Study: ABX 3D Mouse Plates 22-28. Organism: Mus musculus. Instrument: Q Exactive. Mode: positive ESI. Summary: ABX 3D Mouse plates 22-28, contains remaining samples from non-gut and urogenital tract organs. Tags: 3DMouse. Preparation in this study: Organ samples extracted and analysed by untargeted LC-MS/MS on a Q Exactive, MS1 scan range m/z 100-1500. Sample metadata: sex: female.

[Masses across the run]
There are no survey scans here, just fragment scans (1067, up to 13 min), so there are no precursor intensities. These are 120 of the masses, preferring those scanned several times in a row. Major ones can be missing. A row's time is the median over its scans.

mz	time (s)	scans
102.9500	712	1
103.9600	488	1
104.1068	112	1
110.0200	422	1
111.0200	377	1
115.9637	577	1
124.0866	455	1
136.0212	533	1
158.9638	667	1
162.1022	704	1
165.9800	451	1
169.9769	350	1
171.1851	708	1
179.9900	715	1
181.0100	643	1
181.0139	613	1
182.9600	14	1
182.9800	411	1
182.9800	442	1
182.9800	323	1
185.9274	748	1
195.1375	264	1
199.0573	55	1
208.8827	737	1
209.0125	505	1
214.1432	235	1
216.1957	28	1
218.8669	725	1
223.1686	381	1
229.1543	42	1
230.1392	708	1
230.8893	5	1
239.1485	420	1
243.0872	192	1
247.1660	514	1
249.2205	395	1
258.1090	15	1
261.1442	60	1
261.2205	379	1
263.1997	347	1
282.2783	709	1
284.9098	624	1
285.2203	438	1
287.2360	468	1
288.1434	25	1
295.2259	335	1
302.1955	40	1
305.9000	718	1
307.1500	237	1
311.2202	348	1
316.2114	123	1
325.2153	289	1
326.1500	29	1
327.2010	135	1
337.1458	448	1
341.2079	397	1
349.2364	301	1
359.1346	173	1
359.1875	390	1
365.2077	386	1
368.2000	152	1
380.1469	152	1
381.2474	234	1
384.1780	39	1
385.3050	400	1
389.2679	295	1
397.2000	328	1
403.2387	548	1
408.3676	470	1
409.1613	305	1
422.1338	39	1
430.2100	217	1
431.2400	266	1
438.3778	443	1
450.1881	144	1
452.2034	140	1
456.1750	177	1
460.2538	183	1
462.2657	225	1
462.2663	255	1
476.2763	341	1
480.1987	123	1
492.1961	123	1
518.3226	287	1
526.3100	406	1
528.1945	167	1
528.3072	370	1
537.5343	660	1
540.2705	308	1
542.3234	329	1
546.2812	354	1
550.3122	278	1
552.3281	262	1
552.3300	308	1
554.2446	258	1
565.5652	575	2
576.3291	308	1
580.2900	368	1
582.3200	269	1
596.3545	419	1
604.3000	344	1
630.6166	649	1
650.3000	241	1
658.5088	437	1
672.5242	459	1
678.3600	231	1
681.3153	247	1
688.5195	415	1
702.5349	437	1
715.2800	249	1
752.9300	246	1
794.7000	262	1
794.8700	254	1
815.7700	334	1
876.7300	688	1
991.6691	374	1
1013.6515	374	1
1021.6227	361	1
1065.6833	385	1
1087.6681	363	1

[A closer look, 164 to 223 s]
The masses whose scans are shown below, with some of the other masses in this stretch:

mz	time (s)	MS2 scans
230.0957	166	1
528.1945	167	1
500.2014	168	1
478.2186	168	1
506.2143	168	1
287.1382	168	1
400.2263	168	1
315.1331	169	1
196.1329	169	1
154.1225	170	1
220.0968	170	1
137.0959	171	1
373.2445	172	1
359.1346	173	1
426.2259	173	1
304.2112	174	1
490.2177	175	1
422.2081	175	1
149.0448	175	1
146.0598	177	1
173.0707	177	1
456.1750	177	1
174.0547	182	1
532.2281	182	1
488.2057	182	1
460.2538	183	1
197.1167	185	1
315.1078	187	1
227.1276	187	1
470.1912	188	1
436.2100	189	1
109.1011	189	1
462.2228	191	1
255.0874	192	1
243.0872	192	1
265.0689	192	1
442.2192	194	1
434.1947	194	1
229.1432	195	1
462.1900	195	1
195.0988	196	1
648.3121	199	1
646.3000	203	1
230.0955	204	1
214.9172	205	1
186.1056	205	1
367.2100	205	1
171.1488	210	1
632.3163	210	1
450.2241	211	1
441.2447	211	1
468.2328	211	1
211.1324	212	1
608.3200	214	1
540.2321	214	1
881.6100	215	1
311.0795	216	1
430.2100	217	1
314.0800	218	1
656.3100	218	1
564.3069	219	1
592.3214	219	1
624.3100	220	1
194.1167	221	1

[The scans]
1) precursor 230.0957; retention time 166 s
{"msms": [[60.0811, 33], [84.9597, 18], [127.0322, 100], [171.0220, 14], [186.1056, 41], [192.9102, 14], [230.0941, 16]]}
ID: The ion is C9H16N3O2S+. Estimated probability 1.00. Class: Carboxylic acids and derivatives.
Annotated peaks:
  60.0811 C3H10N+ loss of C6H6N2O2S
  127.0322 C5H7N2S+ loss of C4H9NO2
  171.0220 C6H7N2O2S+ loss of C3H9N
  186.1056 C8H16N3S+ loss of CO2
  230.0941 C9H16N3O2S+ precursor

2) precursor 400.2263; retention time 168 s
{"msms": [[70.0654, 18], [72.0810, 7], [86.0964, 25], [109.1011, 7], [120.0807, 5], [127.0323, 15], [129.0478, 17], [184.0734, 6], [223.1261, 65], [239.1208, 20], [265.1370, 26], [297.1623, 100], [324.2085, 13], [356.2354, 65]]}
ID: By mass alone: 120.0807 C8H10N+, 109.1011 C8H13+, 86.0964 C5H12N+, 72.0810 C4H10N+, 70.0654 C4H8N+. Often a marker: 70.0654 (proline immonium); isomers are possible. No formula scored well. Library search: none.

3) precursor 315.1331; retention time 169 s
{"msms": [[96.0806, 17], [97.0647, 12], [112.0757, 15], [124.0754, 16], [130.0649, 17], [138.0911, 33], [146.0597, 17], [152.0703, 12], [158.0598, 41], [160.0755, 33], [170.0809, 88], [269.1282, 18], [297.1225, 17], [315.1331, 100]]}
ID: Likely formula C17H18N2O4 ([M+H]+, ion C17H19N2O4+). Estimated probability 0.87.
Annotated peaks:
  96.0806 C6H10N+
  97.0647 C6H9O+
  112.0757 C6H10NO+
  124.0754 C7H10NO+ loss of C10H9NO3
  130.0649 C9H8N+ loss of C8H11NO4
  138.0911 C8H12NO+ loss of C9H7NO3
  146.0597 C9H8NO+ loss of C8H11NO3
  152.0703 C8H10NO2+ loss of C9H9NO2
  158.0598 C10H8NO+ loss of C7H11NO3
  160.0755 C10H10NO+ loss of C7H9NO3
  170.0809 C8H12NO3+ loss of C9H7NO
  269.1282 C16H17N2O2+ loss of CH2O2
  297.1225 C17H17N2O3+ loss of H2O
  315.1331 C17H19N2O4+ precursor

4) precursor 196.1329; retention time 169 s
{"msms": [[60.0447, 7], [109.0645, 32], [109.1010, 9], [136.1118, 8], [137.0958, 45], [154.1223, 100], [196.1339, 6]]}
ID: The ion is C11H18NO2+. Estimated probability 1.00.
Annotated peaks:
  60.0447 C2H6NO+ loss of C9H12O
  109.0645 C7H9O+ loss of C4H9NO
  109.1010 C8H13+ loss of C3H5NO2
  136.1118 C9H14N+ loss of C2H4O2
  137.0958 C9H13O+ loss of C2H5NO
  154.1223 C9H16NO+ loss of C2H2O
  196.1339 C11H18NO2+ precursor

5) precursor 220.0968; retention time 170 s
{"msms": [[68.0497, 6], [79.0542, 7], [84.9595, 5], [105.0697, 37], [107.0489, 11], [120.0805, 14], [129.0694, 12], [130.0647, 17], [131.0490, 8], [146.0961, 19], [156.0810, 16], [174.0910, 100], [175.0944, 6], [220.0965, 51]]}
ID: The ion is C12H14NO3+. Estimated probability 0.98.
Annotated peaks:
  68.0497 C4H6N+ loss of C8H8O3
  79.0542 C6H7+ loss of C6H7NO3
  105.0697 C8H9+ loss of C4H5NO3
  107.0489 C7H7O+ loss of C5H7NO2
  120.0805 C8H10N+ loss of C4H4O3
  129.0694 C10H9+ loss of C2H5NO3
  130.0647 C9H8N+ loss of C3H6O3
  131.0490 C9H7O+ loss of C3H7NO2
  146.0961 C10H12N+ loss of C2H2O3
  156.0810 C11H10N+ loss of CH2O2 + H2O
  174.0910 C11H12NO+ loss of CH2O2
  220.0965 C12H14NO3+ precursor

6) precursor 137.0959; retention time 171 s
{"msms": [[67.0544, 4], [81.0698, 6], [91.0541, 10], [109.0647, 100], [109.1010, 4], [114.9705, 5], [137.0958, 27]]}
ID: Likely formula C9H12O ([M+H]+, ion C9H13O+). Estimated probability 0.96.
Annotated peaks:
  67.0544 C5H7+ loss of C4H6O
  81.0698 C6H9+ loss of C3H4O
  91.0541 C7H7+ loss of C2H6O
  109.0647 C7H9O+ loss of C2H4
  109.1010 C8H13+ loss of CO
  137.0958 C9H13O+ precursor
Ranked candidates for C9H12O [M+H]+:
  4-Methylphenetole, CCOc1ccc(C)cc1: 0.11
  1-Ethoxy-2-methylbenzene, CCOc1ccccc1C: 0.06
  1-ethoxy-3-methylbenzene, CCOc1cccc(C)c1: 0.04
  not listed: 0.79

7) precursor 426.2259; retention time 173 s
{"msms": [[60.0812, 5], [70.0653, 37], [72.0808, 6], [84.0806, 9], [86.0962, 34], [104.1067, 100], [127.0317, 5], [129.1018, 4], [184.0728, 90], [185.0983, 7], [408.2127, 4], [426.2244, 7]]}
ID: A weak lead: LPC 10:1;O, C18H36NO8P, [M+H]+. Estimated probability 0.58.
Annotated peaks:
  60.0812 C3H10N+
  70.0653 C4H8N+
  72.0808 C4H10N+
  84.0806 C5H10N+
  86.0962 C5H12N+
  104.1067 C5H14NO+
  184.0728 C5H15NO4P+
  408.2127 C18H35NO7P+ loss of H2O
  426.2244 C18H37NO8P+ precursor

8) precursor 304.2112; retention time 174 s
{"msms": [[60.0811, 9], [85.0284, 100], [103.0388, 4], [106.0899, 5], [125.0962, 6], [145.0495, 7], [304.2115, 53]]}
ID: Level 3: CAR 8:0;O | C15H29NO5 | [M+H]+.
Annotated peaks:
  60.0811 C3H10N+
  85.0284 C4H5O2+
  103.0388 C4H7O3+
  125.0962 C8H13O+ loss of C7H17NO4
  145.0495 C6H9O4+ loss of C9H21NO
  304.2115 C15H30NO5+ precursor

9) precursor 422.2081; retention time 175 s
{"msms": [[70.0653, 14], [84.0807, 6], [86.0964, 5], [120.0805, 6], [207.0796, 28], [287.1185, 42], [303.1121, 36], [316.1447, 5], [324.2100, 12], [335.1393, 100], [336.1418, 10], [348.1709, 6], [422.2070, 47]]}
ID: By mass alone: 120.0805 C8H10N+, 86.0964 C5H12N+, 84.0807 C5H10N+, 70.0653 C4H8N+. No formula scored well. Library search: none.

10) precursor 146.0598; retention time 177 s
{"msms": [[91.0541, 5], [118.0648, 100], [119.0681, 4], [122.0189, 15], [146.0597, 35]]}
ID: The ion is C9H8NO+. Estimated probability 1.00. Class: Indoles and derivatives.
Annotated peaks:
  91.0541 C7H7+ loss of C2HNO
  118.0648 C8H8N+ loss of CO
  146.0597 C9H8NO+ precursor

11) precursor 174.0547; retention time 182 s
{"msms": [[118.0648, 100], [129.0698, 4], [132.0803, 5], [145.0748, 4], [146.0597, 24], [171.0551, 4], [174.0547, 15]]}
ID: Ion formula probably C10H8NO2+. The call may need more than this one scan. Estimated probability 0.84.
Annotated peaks:
  118.0648 C8H8N+ loss of C2O2
  146.0597 C9H8NO+ loss of CO
  174.0547 C10H8NO2+ precursor

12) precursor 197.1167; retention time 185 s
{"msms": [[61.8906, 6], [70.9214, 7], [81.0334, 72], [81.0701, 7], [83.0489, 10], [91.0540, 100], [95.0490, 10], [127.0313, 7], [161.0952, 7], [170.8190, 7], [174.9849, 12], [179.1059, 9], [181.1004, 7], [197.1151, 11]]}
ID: The ion is C11H17O3+. Estimated probability 0.98.
Annotated peaks:
  81.0334 C5H5O+ loss of C6H12O2
  81.0701 C6H9+ loss of C5H8O3
  83.0489 C5H7O+ loss of C6H10O2
  91.0540 C7H7+ loss of C4H10O3
  95.0490 C6H7O+ loss of C5H10O2
  161.0952 C11H13O+ loss of 2 H2O
  179.1059 C11H15O2+ loss of H2O
  197.1151 C11H17O3+ precursor

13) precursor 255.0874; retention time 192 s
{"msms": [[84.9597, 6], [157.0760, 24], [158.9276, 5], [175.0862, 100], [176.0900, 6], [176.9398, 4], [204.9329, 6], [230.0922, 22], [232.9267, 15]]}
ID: By mass alone: 157.0760 C10H9N2+. Formula candidates: C13H11N4O2+ 0.25. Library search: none.

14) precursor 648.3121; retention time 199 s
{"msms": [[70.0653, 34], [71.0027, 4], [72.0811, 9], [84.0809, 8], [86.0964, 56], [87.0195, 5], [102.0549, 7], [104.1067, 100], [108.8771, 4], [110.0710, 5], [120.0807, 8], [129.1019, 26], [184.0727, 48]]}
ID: By mass alone: 129.1019 C6H13N2O+, 120.0807 C8H10N+, 104.1067 C5H14NO+, 102.0549 C4H8NO2+, 86.0964 C5H12N+, 84.0809 C5H10N+, 72.0811 C4H10N+, 70.0653 C4H8N+. Often a marker: 104.1067 (choline), 70.0653 (proline immonium); isomers are possible. No formula scored well. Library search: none.

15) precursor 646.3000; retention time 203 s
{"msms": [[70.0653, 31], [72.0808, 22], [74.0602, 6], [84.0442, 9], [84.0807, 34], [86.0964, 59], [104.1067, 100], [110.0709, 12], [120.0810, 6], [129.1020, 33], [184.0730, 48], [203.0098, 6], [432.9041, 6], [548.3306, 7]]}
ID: By mass alone: 129.1020 C6H13N2O+, 120.0810 C8H10N+, 110.0709 C5H8N3+, 104.1067 C5H14NO+, 86.0964 C5H12N+, 84.0807 C5H10N+, 84.0442 C4H6NO+, 74.0602 C3H8NO+, 72.0808 C4H10N+, 70.0653 C4H8N+. Often a marker: 104.1067 (choline), 84.0807 (lysine or pipecolate immonium), 70.0653 (proline immonium); isomers are possible. No formula scored well. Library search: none.

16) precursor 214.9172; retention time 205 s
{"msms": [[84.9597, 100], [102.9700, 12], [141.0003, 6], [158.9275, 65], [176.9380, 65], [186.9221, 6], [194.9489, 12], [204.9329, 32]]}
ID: Reads as inorganic or metal-containing ion. Estimated probability 0.80.

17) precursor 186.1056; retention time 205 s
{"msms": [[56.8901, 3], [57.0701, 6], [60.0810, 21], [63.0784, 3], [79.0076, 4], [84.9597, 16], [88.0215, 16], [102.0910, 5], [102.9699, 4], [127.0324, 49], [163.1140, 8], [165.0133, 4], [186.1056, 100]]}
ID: Ion formula probably C8H16N3S+. Possibly formed in the source. Estimated probability 0.74.
Annotated peaks:
  57.0701 C4H9+ loss of C4H7N3S
  60.0810 C3H10N+ loss of C5H6N2S
  88.0215 C3H6NS+ loss of C5H10N2
  127.0324 C5H7N2S+ loss of C3H9N
  186.1056 C8H16N3S+ precursor

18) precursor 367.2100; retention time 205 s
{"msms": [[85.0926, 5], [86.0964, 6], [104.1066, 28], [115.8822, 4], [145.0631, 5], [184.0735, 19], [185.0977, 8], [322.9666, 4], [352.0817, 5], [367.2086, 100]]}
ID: By mass alone: 104.1066 C5H14NO+, 86.0964 C5H12N+. Often a marker: 104.1066 (choline); isomers are possible. No formula scored well. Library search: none.

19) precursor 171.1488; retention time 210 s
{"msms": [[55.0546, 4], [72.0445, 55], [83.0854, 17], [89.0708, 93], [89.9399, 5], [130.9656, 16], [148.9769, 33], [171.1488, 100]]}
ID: Likely formula C9H18N2O ([M+H]+, ion C9H19N2O+). Estimated probability 0.87.
Annotated peaks:
  55.0546 C4H7+ loss of C5H12N2O
  72.0445 C3H6NO+ loss of C6H13N
  83.0854 C6H11+ loss of C3H8N2O
  89.0708 C3H9N2O+ loss of C6H10
  171.1488 C9H19N2O+ precursor
Ranked candidates for C9H18N2O [M+H]+:
  3-Cyclohexyl-1,1-dimethylurea, CN(C)C(=O)NC1CCCCC1: 0.49
  not listed: 0.51

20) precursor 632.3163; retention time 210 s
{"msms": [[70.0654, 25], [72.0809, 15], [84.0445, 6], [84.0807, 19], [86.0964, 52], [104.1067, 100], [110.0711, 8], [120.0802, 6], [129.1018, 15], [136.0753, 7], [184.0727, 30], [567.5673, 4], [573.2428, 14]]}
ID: Losses from the precursor: C3H9N to 573.2428. By mass alone: 136.0753 C8H10NO+, 129.1018 C6H13N2O+, 120.0802 C8H10N+, 110.0711 C5H8N3+, 104.1067 C5H14NO+, 86.0964 C5H12N+, 84.0807 C5H10N+, 84.0445 C4H6NO+, 72.0809 C4H10N+, 70.0654 C4H8N+. Often a marker: 104.1067 (choline), 84.0807 (lysine or pipecolate immonium), 70.0654 (proline immonium); isomers are possible. Formula candidates: C32H46N3O10+ 0.13. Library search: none.

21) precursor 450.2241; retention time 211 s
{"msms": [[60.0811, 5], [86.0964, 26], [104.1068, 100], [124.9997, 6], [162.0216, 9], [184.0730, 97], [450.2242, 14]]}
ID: Ion formula probably C20H37NO8P+. Another ion of the same compound would help confirm this. Estimated probability 0.75.
Annotated peaks:
  60.0811 C3H10N+
  86.0964 C5H12N+
  104.1068 C5H14NO+
  124.9997 C2H6O4P+
  184.0730 C5H15NO4P+
  450.2242 C20H37NO8P+ precursor

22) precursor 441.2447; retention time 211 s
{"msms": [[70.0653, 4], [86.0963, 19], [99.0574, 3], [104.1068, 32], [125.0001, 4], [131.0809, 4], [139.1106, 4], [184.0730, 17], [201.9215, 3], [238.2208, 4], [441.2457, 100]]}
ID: A weak lead: PC 11:0, C19H38NO8P, [M+H]+. The selected precursor is its M+1 isotope peak. Estimated probability 0.63.

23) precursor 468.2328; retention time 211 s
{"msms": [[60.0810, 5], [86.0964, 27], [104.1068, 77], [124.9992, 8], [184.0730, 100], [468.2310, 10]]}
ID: A weak lead: LPC 12:2;O2, C20H38NO9P, [M+H]+. Estimated probability 0.76.
Annotated peaks:
  60.0810 C3H10N+
  86.0964 C5H12N+
  104.1068 C5H14NO+
  124.9992 C2H6O4P+
  184.0730 C5H15NO4P+
  468.2310 C20H39NO9P+ precursor

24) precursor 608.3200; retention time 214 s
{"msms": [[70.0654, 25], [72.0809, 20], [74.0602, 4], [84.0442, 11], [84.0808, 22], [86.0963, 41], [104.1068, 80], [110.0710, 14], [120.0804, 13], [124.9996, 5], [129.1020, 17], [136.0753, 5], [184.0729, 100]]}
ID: By mass alone: 136.0753 C8H10NO+, 129.1020 C6H13N2O+, 120.0804 C8H10N+, 110.0710 C5H8N3+, 104.1068 C5H14NO+, 86.0963 C5H12N+, 84.0808 C5H10N+, 84.0442 C4H6NO+, 72.0809 C4H10N+, 70.0654 C4H8N+. Often a marker: 104.1068 (choline), 84.0808 (lysine or pipecolate immonium), 70.0654 (proline immonium); isomers are possible. No formula scored well. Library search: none.

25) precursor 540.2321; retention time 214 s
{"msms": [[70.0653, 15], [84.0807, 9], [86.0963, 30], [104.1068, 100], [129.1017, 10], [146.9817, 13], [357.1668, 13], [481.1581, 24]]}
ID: Losses from the precursor: C3H9N to 481.1581. By mass alone: 129.1017 C6H13N2O+, 104.1068 C5H14NO+, 86.0963 C5H12N+, 84.0807 C5H10N+, 70.0653 C4H8N+. Often a marker: 104.1068 (choline), 86.0963 (leucine or isoleucine immonium), 70.0653 (proline immonium); isomers are possible. Formula candidates: C28H34N3O8+ 0.38. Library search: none.

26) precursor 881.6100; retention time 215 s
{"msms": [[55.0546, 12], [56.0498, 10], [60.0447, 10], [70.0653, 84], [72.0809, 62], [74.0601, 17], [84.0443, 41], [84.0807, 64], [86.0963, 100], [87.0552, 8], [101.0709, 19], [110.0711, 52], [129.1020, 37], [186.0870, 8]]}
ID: By mass alone: 129.1020 C6H13N2O+, 110.0711 C5H8N3+, 101.0709 C4H9N2O+, 87.0552 C3H7N2O+, 86.0963 C5H12N+, 84.0807 C5H10N+, 84.0443 C4H6NO+, 74.0601 C3H8NO+, 72.0809 C4H10N+, 70.0653 C4H8N+, 60.0447 C2H6NO+, 56.0498 C3H6N+, 55.0546 C4H7+. Often a marker: 110.0711 (histidine immonium), 86.0963 (leucine or isoleucine immonium), 84.0807 (lysine or pipecolate immonium); isomers are possible. No formula scored well. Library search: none.

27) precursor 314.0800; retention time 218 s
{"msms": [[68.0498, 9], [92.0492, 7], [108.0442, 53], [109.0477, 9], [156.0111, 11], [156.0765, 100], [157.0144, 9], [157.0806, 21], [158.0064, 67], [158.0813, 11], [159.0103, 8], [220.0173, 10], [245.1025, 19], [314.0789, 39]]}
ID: By mass alone: 158.0813 C7H12NO3+, 156.0765 C6H10N3O2+, 108.0442 C6H6NO+, 92.0492 C6H6N+, 68.0498 C4H6N+. No formula scored well. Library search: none.

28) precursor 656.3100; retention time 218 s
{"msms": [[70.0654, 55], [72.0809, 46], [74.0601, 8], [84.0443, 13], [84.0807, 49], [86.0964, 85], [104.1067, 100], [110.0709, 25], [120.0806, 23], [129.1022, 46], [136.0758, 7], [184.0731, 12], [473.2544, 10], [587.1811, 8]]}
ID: By mass alone: 136.0758 C8H10NO+, 129.1022 C6H13N2O+, 120.0806 C8H10N+, 110.0709 C5H8N3+, 104.1067 C5H14NO+, 86.0964 C5H12N+, 84.0807 C5H10N+, 84.0443 C4H6NO+, 74.0601 C3H8NO+, 72.0809 C4H10N+, 70.0654 C4H8N+. Often a marker: 120.0806 (phenylalanine immonium), 110.0709 (histidine immonium), 104.1067 (choline); isomers are possible. Formula candidates: C41H42N3O5+ 0.12. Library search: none.

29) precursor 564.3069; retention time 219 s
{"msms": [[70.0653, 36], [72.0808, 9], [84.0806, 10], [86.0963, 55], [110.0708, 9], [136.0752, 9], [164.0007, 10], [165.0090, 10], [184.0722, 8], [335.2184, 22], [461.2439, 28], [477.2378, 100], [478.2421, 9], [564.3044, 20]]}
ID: By mass alone: 136.0752 C8H10NO+, 110.0708 C5H8N3+, 86.0963 C5H12N+, 84.0806 C5H10N+, 72.0808 C4H10N+, 70.0653 C4H8N+. Often a marker: 70.0653 (proline immonium); isomers are possible. No formula scored well. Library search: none.

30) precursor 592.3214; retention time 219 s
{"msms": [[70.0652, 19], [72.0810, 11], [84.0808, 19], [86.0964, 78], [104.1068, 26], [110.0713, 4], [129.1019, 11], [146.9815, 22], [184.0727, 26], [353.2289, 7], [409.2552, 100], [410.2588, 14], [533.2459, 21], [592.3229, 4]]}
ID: A weak lead: LPC 18:1;O3, C26H52NO10P, [M+Na]+. A better scan would help confirm this. Estimated probability 0.65.
Annotated peaks:
  70.0652 C4H8N+
  72.0810 C4H10N+
  84.0808 C5H10N+
  86.0964 C5H12N+
  104.1068 C5H14NO+
  146.9815 C2H5NaO4P+
  353.2289 C18H34NaO5+
  409.2552 C21H38NaO6+ loss of C5H14NO4P
  533.2459 C23H43NaO10P+ loss of C3H9N
  592.3229 C26H52NNaO10P+ precursor

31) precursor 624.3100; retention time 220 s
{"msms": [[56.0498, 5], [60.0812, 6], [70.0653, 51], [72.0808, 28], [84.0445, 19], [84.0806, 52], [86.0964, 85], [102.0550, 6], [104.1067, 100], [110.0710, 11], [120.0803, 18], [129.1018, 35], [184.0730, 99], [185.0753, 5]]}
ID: Ion formula probably C28H51NO12P+. Estimated probability 0.67.
Annotated peaks:
  56.0498 C3H6N+
  60.0812 C3H10N+
  70.0653 C4H8N+
  72.0808 C4H10N+
  84.0445 C4H6NO+
  84.0806 C5H10N+
  86.0964 C5H12N+
  102.0550 C4H8NO2+
  104.1067 C5H14NO+
  120.0803 C8H10N+
  184.0730 C5H15NO4P+

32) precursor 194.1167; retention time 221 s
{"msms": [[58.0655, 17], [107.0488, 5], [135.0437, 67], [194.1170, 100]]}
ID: Tentatively (4-carboxyphenyl)methyl-trimethylazanium, C[N+](C)(C)Cc1ccc(C(=O)O)cc1 (C11H16NO2, [M]+). Estimated probability 0.57.
Annotated peaks:
  58.0655 C3H8N+ loss of C8H8O2
  107.0488 C7H7O+ loss of C4H9NO
  135.0437 C8H7O2+ loss of C3H9N
  194.1170 C11H16NO2+ precursor
Ranked candidates for C11H16NO2 [M]+:
  (4-carboxyphenyl)methyl-trimethylazanium, C[N+](C)(C)Cc1ccc(C(=O)O)cc1: 0.57
  (3-carboxyphenyl)methyl-trimethylazanium, C[N+](C)(C)Cc1cccc(C(=O)O)c1: 0.06
  not listed: 0.37

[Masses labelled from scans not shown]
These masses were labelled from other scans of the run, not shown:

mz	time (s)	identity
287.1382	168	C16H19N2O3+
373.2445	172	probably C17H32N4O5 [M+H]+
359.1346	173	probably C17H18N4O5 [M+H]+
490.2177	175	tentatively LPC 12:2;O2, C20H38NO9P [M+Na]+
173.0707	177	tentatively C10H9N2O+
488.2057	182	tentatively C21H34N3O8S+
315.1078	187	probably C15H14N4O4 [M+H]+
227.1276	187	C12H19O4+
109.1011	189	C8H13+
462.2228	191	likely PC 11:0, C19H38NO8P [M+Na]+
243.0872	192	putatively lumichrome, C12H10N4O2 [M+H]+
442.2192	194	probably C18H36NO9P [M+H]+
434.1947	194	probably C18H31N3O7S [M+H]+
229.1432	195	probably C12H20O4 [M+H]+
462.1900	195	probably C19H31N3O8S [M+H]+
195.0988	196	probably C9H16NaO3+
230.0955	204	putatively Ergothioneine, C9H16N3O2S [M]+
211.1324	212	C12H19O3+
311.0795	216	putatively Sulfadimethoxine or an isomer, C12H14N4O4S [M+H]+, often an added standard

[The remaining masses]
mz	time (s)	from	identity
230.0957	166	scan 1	C9H16N3O2S+
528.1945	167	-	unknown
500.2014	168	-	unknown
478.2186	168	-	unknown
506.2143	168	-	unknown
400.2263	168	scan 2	unknown
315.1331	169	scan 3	probably C17H18N2O4 [M+H]+
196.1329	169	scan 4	C11H18NO2+
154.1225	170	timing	probably [M+NH4]+ of the molecule that gives 137.0959 (C9H12O)
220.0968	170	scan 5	C12H14NO3+
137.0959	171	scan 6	probably C9H12O [M+H]+
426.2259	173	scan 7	tentatively LPC 10:1;O, C18H36NO8P [M+H]+
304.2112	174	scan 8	CAR 8:0;O, C15H29NO5 [M+H]+
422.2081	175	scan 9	unknown
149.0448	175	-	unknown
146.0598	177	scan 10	C9H8NO+
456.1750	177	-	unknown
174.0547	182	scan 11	tentatively C10H8NO2+
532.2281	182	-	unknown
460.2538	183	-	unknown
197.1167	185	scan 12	C11H17O3+
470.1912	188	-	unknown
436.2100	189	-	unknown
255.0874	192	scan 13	unknown
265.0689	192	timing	probably [M+Na]+ of the molecule that gives 243.0872 (putatively lumichrome)
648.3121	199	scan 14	unknown
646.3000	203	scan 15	unknown
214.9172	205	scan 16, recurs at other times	probably an inorganic or metal-containing ion (perhaps background, or a peak's tail)
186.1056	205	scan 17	tentatively C8H16N3S+
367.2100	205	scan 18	unknown
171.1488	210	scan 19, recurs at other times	probably C9H18N2O [M+H]+ (perhaps background, or a peak's tail)
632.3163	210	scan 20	unknown
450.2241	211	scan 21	tentatively C20H37NO8P+
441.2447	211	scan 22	perhaps an isotope peak of C19H39NO8P+
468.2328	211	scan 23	tentatively LPC 12:2;O2, C20H38NO9P [M+H]+
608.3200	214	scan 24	unknown
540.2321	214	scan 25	unknown
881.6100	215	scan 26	unknown
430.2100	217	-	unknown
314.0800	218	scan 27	unknown
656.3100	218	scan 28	unknown
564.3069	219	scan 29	unknown
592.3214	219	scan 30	tentatively LPC 18:1;O3, C26H52NO10P [M+Na]+
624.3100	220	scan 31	tentatively C28H51NO12P+
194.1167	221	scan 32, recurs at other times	tentatively (4-carboxyphenyl)methyl-trimethylazanium, C11H16NO2 [M]+, usually a lab contaminant (perhaps background, or a peak's tail)

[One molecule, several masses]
- At 171 s, 2 masses probably come from one molecule, C9H12O: 137.0959 [M+H]+ and 154.1225 [M+NH4]+.
- At 192 s, 2 masses probably come from one molecule, putatively lumichrome (C12H10N4O2): 243.0872 [M+H]+ and 265.0689 [M+Na]+.